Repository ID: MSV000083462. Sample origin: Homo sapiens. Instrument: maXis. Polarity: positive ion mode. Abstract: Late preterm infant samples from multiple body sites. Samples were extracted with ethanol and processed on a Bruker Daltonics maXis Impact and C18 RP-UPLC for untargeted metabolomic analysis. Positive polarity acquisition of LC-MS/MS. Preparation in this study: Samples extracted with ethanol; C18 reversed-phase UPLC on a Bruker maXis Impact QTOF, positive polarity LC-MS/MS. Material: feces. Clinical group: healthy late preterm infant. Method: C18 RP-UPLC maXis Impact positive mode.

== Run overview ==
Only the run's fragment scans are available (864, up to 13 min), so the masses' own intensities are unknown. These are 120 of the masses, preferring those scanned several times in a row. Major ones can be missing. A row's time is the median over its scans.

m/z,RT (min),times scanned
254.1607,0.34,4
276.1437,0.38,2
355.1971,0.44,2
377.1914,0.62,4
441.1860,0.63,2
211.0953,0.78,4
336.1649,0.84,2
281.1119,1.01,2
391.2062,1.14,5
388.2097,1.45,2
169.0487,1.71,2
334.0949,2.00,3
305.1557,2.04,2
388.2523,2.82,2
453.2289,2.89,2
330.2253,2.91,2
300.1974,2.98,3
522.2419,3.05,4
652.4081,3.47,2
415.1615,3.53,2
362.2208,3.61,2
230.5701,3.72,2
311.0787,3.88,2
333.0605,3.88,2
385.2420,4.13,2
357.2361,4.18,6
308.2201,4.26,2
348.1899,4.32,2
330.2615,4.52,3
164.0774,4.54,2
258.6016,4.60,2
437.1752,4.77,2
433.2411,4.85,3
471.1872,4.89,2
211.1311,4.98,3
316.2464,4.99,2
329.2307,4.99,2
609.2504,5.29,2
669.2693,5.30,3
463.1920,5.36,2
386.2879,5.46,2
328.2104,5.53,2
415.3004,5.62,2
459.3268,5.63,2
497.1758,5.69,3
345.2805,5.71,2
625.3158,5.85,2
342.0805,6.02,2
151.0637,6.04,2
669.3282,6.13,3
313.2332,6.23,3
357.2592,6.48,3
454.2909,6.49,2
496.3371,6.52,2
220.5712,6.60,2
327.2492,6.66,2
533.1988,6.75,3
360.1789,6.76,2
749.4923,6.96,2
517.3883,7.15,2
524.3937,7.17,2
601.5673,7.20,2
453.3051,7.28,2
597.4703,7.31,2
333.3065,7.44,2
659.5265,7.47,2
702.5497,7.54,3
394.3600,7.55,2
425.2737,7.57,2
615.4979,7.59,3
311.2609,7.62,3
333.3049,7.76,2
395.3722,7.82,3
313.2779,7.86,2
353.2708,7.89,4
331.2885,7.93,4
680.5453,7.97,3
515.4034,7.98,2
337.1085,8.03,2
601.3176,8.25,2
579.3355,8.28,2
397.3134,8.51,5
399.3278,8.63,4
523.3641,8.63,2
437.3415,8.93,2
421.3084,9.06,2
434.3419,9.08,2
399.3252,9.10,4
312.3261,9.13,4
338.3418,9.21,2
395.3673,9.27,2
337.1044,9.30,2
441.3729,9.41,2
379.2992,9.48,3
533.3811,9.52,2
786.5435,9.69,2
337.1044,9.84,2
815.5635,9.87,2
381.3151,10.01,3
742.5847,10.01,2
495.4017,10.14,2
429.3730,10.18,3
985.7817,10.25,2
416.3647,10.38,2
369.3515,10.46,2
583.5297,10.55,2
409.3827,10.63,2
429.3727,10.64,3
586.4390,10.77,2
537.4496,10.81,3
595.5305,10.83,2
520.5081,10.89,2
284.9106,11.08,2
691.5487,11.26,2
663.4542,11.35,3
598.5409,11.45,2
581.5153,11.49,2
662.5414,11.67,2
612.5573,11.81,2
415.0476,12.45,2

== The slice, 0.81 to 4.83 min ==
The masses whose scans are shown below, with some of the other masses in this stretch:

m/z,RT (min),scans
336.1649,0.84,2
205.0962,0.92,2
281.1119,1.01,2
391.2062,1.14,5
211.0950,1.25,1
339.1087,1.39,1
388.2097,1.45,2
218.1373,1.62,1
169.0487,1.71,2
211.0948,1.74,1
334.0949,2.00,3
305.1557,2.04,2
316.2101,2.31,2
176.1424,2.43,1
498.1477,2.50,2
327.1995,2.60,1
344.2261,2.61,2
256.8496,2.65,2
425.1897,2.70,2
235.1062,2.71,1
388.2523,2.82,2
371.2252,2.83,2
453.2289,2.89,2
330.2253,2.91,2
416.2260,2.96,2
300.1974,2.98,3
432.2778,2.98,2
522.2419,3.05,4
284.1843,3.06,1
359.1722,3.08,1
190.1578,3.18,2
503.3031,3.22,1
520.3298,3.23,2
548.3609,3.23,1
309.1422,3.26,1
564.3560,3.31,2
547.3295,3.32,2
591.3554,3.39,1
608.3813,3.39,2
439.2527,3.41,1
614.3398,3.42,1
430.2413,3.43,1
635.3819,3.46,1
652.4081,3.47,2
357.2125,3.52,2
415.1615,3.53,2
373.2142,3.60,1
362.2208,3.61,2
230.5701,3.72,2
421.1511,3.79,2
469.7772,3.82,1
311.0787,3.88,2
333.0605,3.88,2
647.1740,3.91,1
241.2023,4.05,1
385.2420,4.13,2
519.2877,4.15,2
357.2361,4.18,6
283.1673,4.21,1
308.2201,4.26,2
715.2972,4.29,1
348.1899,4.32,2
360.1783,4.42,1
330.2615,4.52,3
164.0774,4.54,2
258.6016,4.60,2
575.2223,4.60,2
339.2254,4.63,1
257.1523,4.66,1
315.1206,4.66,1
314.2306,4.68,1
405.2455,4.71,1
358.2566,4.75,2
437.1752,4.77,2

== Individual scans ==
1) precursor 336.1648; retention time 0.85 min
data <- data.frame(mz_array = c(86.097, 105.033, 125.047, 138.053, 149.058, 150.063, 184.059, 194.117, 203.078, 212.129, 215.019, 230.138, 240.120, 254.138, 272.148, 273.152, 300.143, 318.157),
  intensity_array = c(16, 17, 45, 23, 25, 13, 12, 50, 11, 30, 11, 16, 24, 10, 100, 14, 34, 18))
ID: C14H26NO8+; most likely C14H25NO8 as [M+H]+. No structure assigned. Class: Carboxylic acids and derivatives.
Peaks: 86.097 C5H12N+; 105.033 C7H5O+; 138.053 C7H8NO2+; 149.058 C9H9O2+; 184.059 C8H10NO4+; 194.117 C11H16NO2+; 212.129 C11H18NO3+; 230.138 C11H20NO4+; 240.120 C12H18NO4+; 254.138 C13H20NO4+; 272.148 C13H22NO5+; 300.143 C14H22NO6+

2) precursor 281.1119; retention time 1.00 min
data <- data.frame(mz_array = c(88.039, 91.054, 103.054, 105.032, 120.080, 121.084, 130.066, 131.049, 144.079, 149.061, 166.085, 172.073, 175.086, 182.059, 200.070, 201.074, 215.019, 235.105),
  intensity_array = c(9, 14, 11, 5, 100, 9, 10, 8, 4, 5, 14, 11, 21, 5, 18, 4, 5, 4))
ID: Putatively Asp-Phe (C13H16N2O5, [M+H]+): NC(CC(=O)O)C(=O)NC(Cc1ccccc1)C(=O)O.
Peaks: 88.039 C3H6NO2+; 91.054 C7H7+ benzyl/tropylium; 103.054 C8H7+; 120.080 C8H10N+ phenylalanine immonium; 130.066 C9H8N+; 131.049 C9H7O+; 144.079 C10H10N+; 166.085 C9H12NO2+; 172.073 C11H10NO+; 175.086 C10H11N2O+; 182.059 C12H8NO+; 200.070 C12H10NO2+; 235.105 C12H15N2O3+

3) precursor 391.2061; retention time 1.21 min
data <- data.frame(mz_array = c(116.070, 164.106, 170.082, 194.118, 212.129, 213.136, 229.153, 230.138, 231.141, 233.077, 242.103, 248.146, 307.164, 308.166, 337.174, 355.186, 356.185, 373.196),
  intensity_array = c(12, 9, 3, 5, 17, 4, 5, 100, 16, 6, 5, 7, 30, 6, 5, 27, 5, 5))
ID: C17H31N2O8+; most likely C17H30N2O8 as [M+H]+. No structure assigned. Class: Carboxylic acids and derivatives.
Possible structures for C17H30N2O8 [M+H]+ (probability): CC(C)CC(NCC(=O)C(O)C(O)C(O)CO)C(=O)N1CCCC1C(=O)O (in silico) 0.17; CCC(C)C(NCC(=O)C(O)C(O)C(O)CO)C(=O)N1CCCC1C(=O)O (in silico) 0.03; something else 0.80
Peaks: 116.070 C5H10NO2+; 164.106 C10H14NO+; 194.118 C11H16NO2+; 212.129 C11H18NO3+; 229.153 C11H21N2O3+; 230.138 C11H20NO4+; 233.077 C8H13N2O6+; 248.146 C11H22NO5+; 307.164 C16H23N2O4+; 337.174 C17H25N2O5+; 355.186 C17H27N2O6+; 373.196 C17H29N2O7+

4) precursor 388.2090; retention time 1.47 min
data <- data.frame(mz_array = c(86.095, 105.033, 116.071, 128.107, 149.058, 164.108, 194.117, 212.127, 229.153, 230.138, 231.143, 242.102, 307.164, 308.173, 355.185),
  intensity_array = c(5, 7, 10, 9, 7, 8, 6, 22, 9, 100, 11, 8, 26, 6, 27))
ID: Low-mass fragments fit 116.071 C5H10NO2+, 86.095 C5H12N+.

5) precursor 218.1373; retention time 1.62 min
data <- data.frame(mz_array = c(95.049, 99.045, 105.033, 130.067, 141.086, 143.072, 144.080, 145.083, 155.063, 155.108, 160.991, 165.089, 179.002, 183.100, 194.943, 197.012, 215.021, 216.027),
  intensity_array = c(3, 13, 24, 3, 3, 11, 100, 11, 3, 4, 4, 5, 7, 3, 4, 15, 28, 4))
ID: Ion formula C10H20NO4+; adduct and structure open. This scan alone may not settle the call.

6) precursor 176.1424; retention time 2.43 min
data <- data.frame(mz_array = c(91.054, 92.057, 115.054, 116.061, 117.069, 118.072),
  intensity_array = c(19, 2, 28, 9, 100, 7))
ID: Ion formula C12H18N+; adduct and structure open.
Peaks: 91.054 C7H7+; 117.069 C9H9+

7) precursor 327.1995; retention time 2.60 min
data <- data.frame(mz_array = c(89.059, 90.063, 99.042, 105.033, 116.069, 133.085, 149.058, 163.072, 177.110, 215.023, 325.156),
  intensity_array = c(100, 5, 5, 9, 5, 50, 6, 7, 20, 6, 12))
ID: Best structure, with high confidence: heptaethylene glycol, OCCOCCOCCOCCOCCOCCOCCO (C14H30O8, [M+H]+).
Possible structures for C14H30O8 [M+H]+ (probability): heptaethylene glycol, OCCOCCOCCOCCOCCOCCOCCO 0.92; something else 0.08
Peaks: 89.059 C4H9O2+; 99.042 C5H7O2+; 105.033 C7H5O+; 133.085 C6H13O3+; 149.058 C9H9O2+; 177.110 C8H17O4+

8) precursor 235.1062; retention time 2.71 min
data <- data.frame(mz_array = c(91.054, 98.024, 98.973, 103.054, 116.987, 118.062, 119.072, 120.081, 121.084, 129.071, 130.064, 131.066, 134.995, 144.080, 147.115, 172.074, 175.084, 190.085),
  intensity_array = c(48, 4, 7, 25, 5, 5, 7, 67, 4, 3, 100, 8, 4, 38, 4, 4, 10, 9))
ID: Ion formula C12H15N2O3+; adduct and structure open.
Possible structures for C12H14N2O3 [M+H]+ (probability): 2-benzyl-6-oxo-1,3-diazinane-4-carboxylic acid, O=C1CC(C(=O)O)NC(Cc2ccccc2)N1 0.07; O=C(O)CC1NCC(c2ccccc2)NC1=O (in silico) 0.05; something else 0.88
Peaks: 91.054 C7H7+; 98.024 C4H4NO2+; 103.054 C8H7+; 120.081 C8H10N+; 130.064 C9H8N+; 144.080 C10H10N+; 147.115 C11H15+; 175.084 C10H11N2O+; 190.085 C11H12NO2+

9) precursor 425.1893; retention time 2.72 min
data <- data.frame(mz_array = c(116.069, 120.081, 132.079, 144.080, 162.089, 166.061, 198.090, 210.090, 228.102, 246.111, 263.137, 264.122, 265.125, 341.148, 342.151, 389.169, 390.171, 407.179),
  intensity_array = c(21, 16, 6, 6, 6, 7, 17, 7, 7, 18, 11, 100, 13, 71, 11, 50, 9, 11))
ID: C20H29N2O8+; most likely C20H28N2O8 as [M+H]+. No structure assigned. Class: Carboxylic acids and derivatives.
Possible structures for C20H28N2O8 [M+H]+ (probability): O=C(CNC(Cc1ccccc1)C(=O)N1CCCC1C(=O)O)C(O)C(O)C(O)CO (in silico) 0.19; O=C(O)C1CCCN1C(=O)C(Cc1ccccc1)NCC1(O)OC(CO)C(O)C1O (in silico) 0.04; something else 0.77
Peaks: 116.069 C5H10NO2+; 120.081 C8H10N+; 132.079 C9H10N+; 144.080 C10H10N+; 162.089 C10H12NO+; 198.090 C13H12NO+; 210.090 C14H12NO+; 228.102 C14H14NO2+; 246.111 C14H16NO3+; 263.137 C14H19N2O3+; 264.122 C14H18NO4+; 341.148 C19H21N2O4+; 389.169 C20H25N2O6+; 407.179 C20H27N2O7+

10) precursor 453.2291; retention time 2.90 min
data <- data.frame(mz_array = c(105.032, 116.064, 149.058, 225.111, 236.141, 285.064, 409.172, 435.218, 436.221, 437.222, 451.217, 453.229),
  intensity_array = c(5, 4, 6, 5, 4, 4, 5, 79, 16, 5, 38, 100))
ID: C19H34N4NaO7+; most likely C19H34N4O7 as [M+Na]+. No structure assigned. This ion alone may not settle the call.
Peaks: 409.172 C16H26N4NaO7+; 435.218 C19H32N4NaO6+; 453.229 C19H34N4NaO7+ precursor

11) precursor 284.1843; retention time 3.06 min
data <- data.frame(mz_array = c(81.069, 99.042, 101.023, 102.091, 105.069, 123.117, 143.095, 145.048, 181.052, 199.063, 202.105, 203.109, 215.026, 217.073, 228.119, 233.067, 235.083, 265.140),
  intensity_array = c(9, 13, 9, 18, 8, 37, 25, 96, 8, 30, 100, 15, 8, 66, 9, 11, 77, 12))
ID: Tentative composition C15H26NO4+. This ion alone may not settle the call.
Peaks: 81.069 C6H9+; 99.042 C5H7O2+; 101.023 C4H5O3+; 102.091 C5H12NO+; 105.069 C8H9+; 123.117 C9H15+; 145.048 C6H9O4+; 202.105 C9H16NO4+

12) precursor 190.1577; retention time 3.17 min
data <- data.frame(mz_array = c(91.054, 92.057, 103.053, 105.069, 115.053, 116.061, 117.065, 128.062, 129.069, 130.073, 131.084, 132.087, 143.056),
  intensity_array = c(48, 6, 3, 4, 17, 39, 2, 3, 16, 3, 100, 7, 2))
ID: Ion formula C13H20N+; adduct and structure open.
Peaks: 91.054 C7H7+; 105.069 C8H9+; 131.084 C10H11+

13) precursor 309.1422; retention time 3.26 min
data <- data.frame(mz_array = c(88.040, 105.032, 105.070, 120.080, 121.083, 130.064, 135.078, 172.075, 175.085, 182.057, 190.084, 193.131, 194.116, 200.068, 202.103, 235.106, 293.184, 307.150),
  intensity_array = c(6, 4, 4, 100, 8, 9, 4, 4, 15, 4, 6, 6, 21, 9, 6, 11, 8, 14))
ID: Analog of 3-amino-4-((1-methoxy-1-oxo-3-phenylpropan-2-yl)amino)-2-oxobutanoic acid (COC(=O)C(Cc1ccccc1)NCC(N)C(=O)C(=O)O); mass difference +14.0157, +CH2. 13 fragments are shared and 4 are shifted. Likely C15H20N2O5, observed as [M+H]+. The link is tentative.
Peaks: 88.040 C3H6NO2+; 105.070 C8H9+; 120.080 C8H10N+; 130.064 C9H8N+; 135.078 C9H11O+; 172.075 C11H10NO+; 175.085 C10H11N2O+; 190.084 C11H12NO2+; 194.116 C11H16NO2+; 200.068 C12H10NO2+; 235.106 C12H15N2O3+

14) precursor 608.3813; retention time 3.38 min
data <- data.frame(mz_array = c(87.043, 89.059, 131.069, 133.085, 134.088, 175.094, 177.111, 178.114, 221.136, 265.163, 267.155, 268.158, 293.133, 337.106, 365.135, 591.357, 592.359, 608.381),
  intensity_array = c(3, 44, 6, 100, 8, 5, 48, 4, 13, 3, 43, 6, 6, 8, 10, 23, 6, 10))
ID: Formula C26H54O14, ion [M+NH4]+. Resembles HO-PEG13-OH (OCCOCCOCCOCCOCCOCCOCCOCCOCCOCCOCCOCCOCCO) but not peak for peak; possibly an isomer.
Peaks: 87.043 C4H7O2+; 89.059 C4H9O2+; 133.085 C6H13O3+; 177.111 C8H17O4+; 221.136 C10H21O5+; 265.163 C12H25O6+; 608.381 C26H58NO14+ precursor

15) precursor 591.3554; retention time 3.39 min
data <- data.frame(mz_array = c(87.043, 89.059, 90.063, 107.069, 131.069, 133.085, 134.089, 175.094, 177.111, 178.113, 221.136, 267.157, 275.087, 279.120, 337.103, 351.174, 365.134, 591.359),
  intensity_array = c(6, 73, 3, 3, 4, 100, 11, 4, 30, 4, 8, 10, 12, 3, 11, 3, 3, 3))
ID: Elutes with scan 14, and together they fit one molecule, C26H54O14, as [M+NH4]+ there and [M+H]+ here. [M+H]+ of C26H54O14. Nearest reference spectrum HO-PEG13-OH, OCCOCCOCCOCCOCCOCCOCCOCCOCCOCCOCCOCCOCCO; the fit is partial, so an isomer is as likely.
Peaks: 87.043 C4H7O2+; 89.059 C4H9O2+; 131.069 C6H11O3+; 133.085 C6H13O3+; 175.094 C8H15O4+; 177.111 C8H17O4+; 221.136 C10H21O5+; 591.359 C26H55O14+ precursor

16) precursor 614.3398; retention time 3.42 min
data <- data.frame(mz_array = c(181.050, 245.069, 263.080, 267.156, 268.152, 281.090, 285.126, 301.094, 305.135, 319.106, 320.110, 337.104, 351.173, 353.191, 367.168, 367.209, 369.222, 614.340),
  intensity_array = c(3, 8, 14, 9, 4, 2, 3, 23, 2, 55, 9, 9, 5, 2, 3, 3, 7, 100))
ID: Ranked ion formulas (unconfirmed): C31H53NO9P+, score 0.13.

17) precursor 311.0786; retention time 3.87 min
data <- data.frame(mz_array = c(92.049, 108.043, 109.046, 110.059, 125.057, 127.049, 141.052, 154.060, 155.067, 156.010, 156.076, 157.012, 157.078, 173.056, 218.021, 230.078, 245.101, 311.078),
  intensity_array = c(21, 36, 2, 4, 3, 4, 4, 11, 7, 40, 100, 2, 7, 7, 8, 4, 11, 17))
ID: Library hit: Sulfadimethoxine; C12H14N4O4S; [M+H]+; COc1cc(NS(=O)(=O)c2ccc(N)cc2)nc(OC)n1. Could also be Sulfadoxine (COc1ncnc(NS(=O)(=O)c2ccc(N)cc2)c1OC).
Peaks: 92.049 C6H6N+; 108.043 C6H6NO+; 110.059 C6H8NO+; 127.049 C5H7N2O2+; 154.060 C6H8N3O2+; 156.010 C6H6NO2S+; 156.076 C6H10N3O2+; 173.056 C6H9N2O4+; 218.021 C6H8N3O4S+; 245.101 C12H13N4O2+; 311.078 C12H15N4O4S+ precursor

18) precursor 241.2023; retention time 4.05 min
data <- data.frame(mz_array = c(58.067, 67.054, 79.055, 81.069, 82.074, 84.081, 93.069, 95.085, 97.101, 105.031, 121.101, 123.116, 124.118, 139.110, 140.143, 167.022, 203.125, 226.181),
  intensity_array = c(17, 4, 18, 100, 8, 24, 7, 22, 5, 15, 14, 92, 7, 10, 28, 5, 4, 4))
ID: Ranked ion formulas (unconfirmed): C12H25N4O+, score 0.25. Low-mass fragments fit 140.143 C9H18N+, 84.081 C5H10N+, 58.067 C3H8N+. Often a marker: 84.081 (lysine or pipecolate immonium); isomers are possible.

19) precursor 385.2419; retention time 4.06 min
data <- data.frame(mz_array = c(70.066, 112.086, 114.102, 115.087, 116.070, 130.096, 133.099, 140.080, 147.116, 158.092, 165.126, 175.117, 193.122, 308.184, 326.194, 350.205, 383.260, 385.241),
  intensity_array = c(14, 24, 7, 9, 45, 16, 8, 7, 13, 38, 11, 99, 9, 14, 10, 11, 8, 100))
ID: C18H33N4O5+; most likely C18H32N4O5 as [M+H]+. No structure assigned.
Peaks: 70.066 C4H8N+; 112.086 C5H10N3+; 114.102 C5H12N3+; 115.087 C5H11N2O+; 116.070 C5H10NO2+; 130.096 C5H12N3O+; 133.099 C10H13+; 140.080 C6H10N3O+; 147.116 C11H15+; 158.092 C6H12N3O2+; 165.126 C11H17O+; 175.117 C6H15N4O2+; 193.122 C12H17O2+; 308.184 C17H26NO4+; 326.194 C17H28NO5+; 350.205 C18H28N3O4+; 385.241 C18H33N4O5+ precursor

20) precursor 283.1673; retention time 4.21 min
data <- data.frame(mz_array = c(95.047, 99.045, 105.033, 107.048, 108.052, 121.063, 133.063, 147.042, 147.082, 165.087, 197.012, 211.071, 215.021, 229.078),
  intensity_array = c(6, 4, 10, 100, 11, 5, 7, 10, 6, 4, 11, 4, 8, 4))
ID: Ion formula C19H23O2+; adduct and structure open.
Possible structures for C19H24O3 [M+H-H2O]+ (probability): Centrolobol, Oc1ccc(CCCCC(O)CCc2ccc(O)cc2)cc1 0.10; something else 0.90
Peaks: 95.047 C6H7O+; 99.045 C5H7O2+; 105.033 C7H5O+; 107.048 C7H7O+; 121.063 C8H9O+; 133.063 C9H9O+; 147.042 C9H7O2+

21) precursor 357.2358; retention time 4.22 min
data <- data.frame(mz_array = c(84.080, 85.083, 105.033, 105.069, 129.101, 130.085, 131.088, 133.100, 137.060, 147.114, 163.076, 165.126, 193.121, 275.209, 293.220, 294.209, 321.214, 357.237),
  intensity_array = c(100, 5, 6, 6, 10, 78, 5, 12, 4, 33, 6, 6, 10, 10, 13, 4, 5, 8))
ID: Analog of FA 11:1 amide of lysine; mass difference +43.9898, +CO2. 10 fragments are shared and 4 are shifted. Likely C18H32N2O5, observed as [M+H]+. Most simply a carboxyl group added, position undetermined. The scaffold is a hypothesis.
Peaks: 84.080 C5H10N+; 129.101 C6H13N2O+; 130.085 C6H12NO2+; 137.060 C8H9O2+; 147.114 C6H15N2O2+; 193.121 C12H17O2+; 357.237 C18H33N2O5+ precursor

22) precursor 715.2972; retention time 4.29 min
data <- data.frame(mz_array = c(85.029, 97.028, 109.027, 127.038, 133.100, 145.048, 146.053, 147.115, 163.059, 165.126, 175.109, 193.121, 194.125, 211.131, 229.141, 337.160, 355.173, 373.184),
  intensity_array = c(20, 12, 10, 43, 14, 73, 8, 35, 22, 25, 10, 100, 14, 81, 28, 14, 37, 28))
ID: Low-mass fragments fit 85.029 C4H5O2+.

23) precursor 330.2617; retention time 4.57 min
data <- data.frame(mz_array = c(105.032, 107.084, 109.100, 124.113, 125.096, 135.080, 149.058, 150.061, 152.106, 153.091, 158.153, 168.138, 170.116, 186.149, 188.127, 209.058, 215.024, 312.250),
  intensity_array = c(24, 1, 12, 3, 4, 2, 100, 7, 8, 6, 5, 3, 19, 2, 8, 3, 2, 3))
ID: C18H36NO4+; most likely C18H35NO4 as [M+H]+. No structure assigned.
Peaks: 105.032 C7H5O+; 109.100 C8H13+; 149.058 C9H9O2+; 152.106 C9H14NO+; 153.091 C9H13O2+; 158.153 C9H20NO+; 170.116 C9H16NO2+; 188.127 C9H18NO3+

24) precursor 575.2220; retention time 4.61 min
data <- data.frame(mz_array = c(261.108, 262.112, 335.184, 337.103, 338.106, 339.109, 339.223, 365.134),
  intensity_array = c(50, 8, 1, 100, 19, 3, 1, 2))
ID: Tentative composition C31H36NaO9+.
Peaks: 261.108 C13H18NaO4+

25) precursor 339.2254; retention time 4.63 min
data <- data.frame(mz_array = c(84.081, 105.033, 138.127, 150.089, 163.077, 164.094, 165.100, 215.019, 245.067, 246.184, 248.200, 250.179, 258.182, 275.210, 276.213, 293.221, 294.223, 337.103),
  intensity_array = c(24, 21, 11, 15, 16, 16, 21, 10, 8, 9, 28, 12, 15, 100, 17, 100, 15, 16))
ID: Tentative composition C18H31N2O4+. This scan alone may not settle the call.
Peaks: 84.081 C5H10N+; 105.033 C7H5O+; 138.127 C9H16N+; 165.100 C9H13N2O+; 246.184 C16H24NO+; 248.200 C16H26NO+; 250.179 C15H24NO2+; 275.210 C17H27N2O+; 293.221 C17H29N2O2+

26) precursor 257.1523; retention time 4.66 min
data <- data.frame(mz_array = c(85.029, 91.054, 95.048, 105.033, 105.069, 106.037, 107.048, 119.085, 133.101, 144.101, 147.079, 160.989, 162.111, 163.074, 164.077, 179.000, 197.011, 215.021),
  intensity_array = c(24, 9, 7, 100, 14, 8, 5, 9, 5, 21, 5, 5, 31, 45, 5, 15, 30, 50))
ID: Ion formula C17H21O2+; adduct and structure open.
Peaks: 85.029 C4H5O2+; 91.054 C7H7+; 95.048 C6H7O+; 105.033 C7H5O+; 105.069 C8H9+; 107.048 C7H7O+; 119.085 C9H11+; 133.101 C10H13+; 147.079 C10H11O+; 163.074 C10H11O2+

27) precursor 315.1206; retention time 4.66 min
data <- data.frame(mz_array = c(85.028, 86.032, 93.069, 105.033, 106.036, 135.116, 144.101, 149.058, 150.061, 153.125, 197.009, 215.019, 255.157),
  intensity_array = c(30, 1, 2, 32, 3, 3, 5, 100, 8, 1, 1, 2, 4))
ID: [M+H]+ of C18H18O5; best candidate, uncertain: Diethylene glycol dibenzoate, O=C(OCCOCCOC(=O)c1ccccc1)c1ccccc1.
Possible structures for C18H18O5 [M+H]+ (probability): Diethylene glycol dibenzoate, O=C(OCCOCCOC(=O)c1ccccc1)c1ccccc1 0.55; something else 0.45
Peaks: 85.028 C4H5O2+; 105.033 C7H5O+; 149.058 C9H9O2+

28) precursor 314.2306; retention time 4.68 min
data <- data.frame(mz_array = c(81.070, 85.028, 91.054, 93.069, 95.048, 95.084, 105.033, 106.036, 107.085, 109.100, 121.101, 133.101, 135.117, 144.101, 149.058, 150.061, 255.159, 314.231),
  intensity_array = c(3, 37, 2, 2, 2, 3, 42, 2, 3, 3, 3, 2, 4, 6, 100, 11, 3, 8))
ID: Ion formula C17H32NO4+; adduct and structure open.
Peaks: 85.028 C4H5O2+; 105.033 C7H5O+; 144.101 C7H14NO2+; 149.058 C9H9O2+; 314.231 C17H32NO4+ precursor

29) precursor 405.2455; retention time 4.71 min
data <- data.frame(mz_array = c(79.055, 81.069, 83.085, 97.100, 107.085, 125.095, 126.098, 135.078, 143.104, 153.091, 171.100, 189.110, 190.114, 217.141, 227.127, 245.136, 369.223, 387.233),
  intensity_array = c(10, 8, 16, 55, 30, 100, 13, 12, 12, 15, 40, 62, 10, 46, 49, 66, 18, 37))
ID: Tentative composition C20H37O8+.
Peaks: 79.055 C6H7+; 81.069 C6H9+; 83.085 C6H11+; 97.100 C7H13+; 107.085 C8H11+; 125.095 C8H13O+; 135.078 C9H11O+; 153.091 C9H13O2+; 171.100 C9H15O3+; 189.110 C9H17O4+; 217.141 C11H21O4+; 227.127 C12H19O4+; 245.136 C12H21O5+; 369.223 C20H33O6+; 387.233 C20H35O7+

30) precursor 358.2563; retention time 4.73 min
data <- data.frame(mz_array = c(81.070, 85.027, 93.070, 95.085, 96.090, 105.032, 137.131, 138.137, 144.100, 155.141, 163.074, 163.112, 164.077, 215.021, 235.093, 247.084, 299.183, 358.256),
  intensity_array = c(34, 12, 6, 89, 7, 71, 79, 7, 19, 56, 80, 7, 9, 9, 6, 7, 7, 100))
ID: C19H36NO5+; most likely C19H35NO5 as [M+H]+. No structure assigned.
Peaks: 81.070 C6H9+; 85.027 C4H5O2+; 93.070 C7H9+; 95.085 C7H11+; 105.032 C7H5O+; 137.131 C10H17+; 144.100 C7H14NO2+; 155.141 C10H19O+; 163.074 C10H11O2+; 163.112 C11H15O+; 299.183 C16H27O5+; 358.256 C19H36NO5+ precursor

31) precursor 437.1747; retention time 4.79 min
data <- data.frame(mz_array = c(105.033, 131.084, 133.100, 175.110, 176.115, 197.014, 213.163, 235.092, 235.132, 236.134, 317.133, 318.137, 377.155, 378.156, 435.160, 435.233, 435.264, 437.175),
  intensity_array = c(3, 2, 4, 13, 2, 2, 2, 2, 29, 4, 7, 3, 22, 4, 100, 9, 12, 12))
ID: C20H30NaO9+; most likely C20H30O9 as [M+Na]+. No structure assigned.

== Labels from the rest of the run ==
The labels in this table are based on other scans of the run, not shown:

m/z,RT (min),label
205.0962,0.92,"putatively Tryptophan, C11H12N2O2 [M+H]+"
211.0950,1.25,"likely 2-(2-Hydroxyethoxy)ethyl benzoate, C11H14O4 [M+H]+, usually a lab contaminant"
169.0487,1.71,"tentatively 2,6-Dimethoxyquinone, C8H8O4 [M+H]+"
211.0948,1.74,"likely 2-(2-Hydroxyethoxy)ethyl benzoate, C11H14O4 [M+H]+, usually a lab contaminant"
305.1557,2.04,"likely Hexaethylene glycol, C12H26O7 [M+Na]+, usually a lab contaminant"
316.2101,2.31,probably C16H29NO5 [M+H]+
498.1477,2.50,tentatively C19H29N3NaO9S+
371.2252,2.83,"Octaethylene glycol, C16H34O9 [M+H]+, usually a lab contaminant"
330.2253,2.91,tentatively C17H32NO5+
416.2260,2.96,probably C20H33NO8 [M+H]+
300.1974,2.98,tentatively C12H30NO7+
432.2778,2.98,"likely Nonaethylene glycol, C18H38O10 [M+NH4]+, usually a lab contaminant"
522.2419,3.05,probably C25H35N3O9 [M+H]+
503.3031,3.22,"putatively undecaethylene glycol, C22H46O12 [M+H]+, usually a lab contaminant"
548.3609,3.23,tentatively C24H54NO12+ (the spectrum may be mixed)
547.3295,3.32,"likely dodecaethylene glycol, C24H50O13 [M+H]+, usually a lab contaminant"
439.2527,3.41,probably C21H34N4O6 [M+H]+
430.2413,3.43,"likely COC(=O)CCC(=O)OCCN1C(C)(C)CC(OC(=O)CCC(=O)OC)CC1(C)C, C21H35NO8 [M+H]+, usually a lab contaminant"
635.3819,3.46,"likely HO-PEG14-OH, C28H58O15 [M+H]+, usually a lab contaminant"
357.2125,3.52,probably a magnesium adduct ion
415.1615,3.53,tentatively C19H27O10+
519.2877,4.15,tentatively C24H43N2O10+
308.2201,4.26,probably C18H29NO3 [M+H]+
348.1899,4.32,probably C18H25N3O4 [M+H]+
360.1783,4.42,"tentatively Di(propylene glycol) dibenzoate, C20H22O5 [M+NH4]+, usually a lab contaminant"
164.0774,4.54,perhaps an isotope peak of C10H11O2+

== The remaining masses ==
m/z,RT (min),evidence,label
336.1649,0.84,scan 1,probably C14H25NO8 [M+H]+
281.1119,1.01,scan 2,"putatively Asp-Phe, C13H16N2O5 [M+H]+"
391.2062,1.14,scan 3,probably C17H30N2O8 [M+H]+
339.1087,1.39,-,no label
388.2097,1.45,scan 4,no label
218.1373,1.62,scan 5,probably C10H20NO4+
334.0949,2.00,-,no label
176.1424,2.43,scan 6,C12H18N+
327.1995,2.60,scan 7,"heptaethylene glycol, C14H30O8 [M+H]+, usually a lab contaminant"
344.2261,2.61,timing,"probably [M+NH4]+ of the molecule that gives 327.1995 (heptaethylene glycol), usually a lab contaminant"
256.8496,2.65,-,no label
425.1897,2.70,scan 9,probably C20H28N2O8 [M+H]+
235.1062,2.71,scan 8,C12H15N2O3+
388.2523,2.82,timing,"probably [M+NH4]+ of the molecule that gives 371.2252 (Octaethylene glycol), usually a lab contaminant"
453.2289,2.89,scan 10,probably C19H34N4O7 [M+Na]+
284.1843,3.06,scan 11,tentatively C15H26NO4+
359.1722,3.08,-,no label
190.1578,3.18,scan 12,C13H20N+
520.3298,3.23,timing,"probably [M+NH4]+ of the molecule that gives 503.3031 (putatively undecaethylene glycol), usually a lab contaminant"
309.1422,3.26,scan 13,probably C15H20N2O5 [M+H]+
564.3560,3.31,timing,"probably [M+NH4]+ of the molecule that gives 547.3295 (likely dodecaethylene glycol), usually a lab contaminant"
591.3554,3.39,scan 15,"tentatively HO-PEG13-OH or an isomer, C26H54O14 [M+H]+, usually a lab contaminant"
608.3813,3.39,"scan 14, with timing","probably [M+NH4]+ of the molecule that gives 591.3554 (tentatively HO-PEG13-OH or an isomer), usually a lab contaminant"
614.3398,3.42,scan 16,no label
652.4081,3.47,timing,"probably [M+NH4]+ of the molecule that gives 635.3819 (likely HO-PEG14-OH), usually a lab contaminant"
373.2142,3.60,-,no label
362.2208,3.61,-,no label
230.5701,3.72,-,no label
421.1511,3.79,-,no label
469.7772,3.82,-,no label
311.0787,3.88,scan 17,"putatively Sulfadimethoxine or an isomer, C12H14N4O4S [M+H]+, often an added standard"
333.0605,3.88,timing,"probably [M+Na]+ of the molecule that gives 311.0787 (putatively Sulfadimethoxine or an isomer), often an added standard"
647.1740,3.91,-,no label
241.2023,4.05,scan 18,no label
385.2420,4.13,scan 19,probably C18H32N4O5 [M+H]+
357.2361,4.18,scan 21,probably C18H32N2O5 [M+H]+
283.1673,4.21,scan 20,C19H23O2+
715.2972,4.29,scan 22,no label
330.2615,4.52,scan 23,probably C18H35NO4 [M+H]+
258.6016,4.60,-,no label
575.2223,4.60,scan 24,tentatively C31H36NaO9+
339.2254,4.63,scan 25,tentatively C18H31N2O4+
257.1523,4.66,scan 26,C17H21O2+
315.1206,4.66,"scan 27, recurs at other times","tentatively Diethylene glycol dibenzoate, C18H18O5 [M+H]+, usually a lab contaminant (perhaps background, or a peak's tail)"
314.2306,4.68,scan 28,C17H32NO4+
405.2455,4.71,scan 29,tentatively C20H37O8+
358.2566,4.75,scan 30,probably C19H35NO5 [M+H]+
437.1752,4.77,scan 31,probably C20H30O9 [M+Na]+

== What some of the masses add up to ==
- At 2.60 min, 2 masses probably come from one molecule, heptaethylene glycol (C14H30O8), usually a lab contaminant: 327.1995 [M+H]+ and 344.2261 [M+NH4]+.
- At 2.83 min, 2 masses probably come from one molecule, Octaethylene glycol (C16H34O9), usually a lab contaminant: 371.2252 [M+H]+ and 388.2523 [M+NH4]+.
- At 3.22 min, 2 masses probably come from one molecule, putatively undecaethylene glycol (C22H46O12), usually a lab contaminant: 503.3031 [M+H]+ and 520.3298 [M+NH4]+.
- At 3.32 min, 2 masses probably come from one molecule, likely dodecaethylene glycol (C24H50O13), usually a lab contaminant: 547.3295 [M+H]+ and 564.3560 [M+NH4]+.
- At 3.39 min, 2 masses probably come from one molecule, tentatively HO-PEG13-OH or an isomer (C26H54O14), usually a lab contaminant: 591.3554 [M+H]+ and 608.3813 [M+NH4]+.
- At 3.46 min, 2 masses probably come from one molecule, likely HO-PEG14-OH (C28H58O15), usually a lab contaminant: 635.3819 [M+H]+ and 652.4081 [M+NH4]+.
- At 3.88 min, 2 masses probably come from one molecule, putatively Sulfadimethoxine or an isomer (C12H14N4O4S), often an added standard: 311.0787 [M+H]+ and 333.0605 [M+Na]+.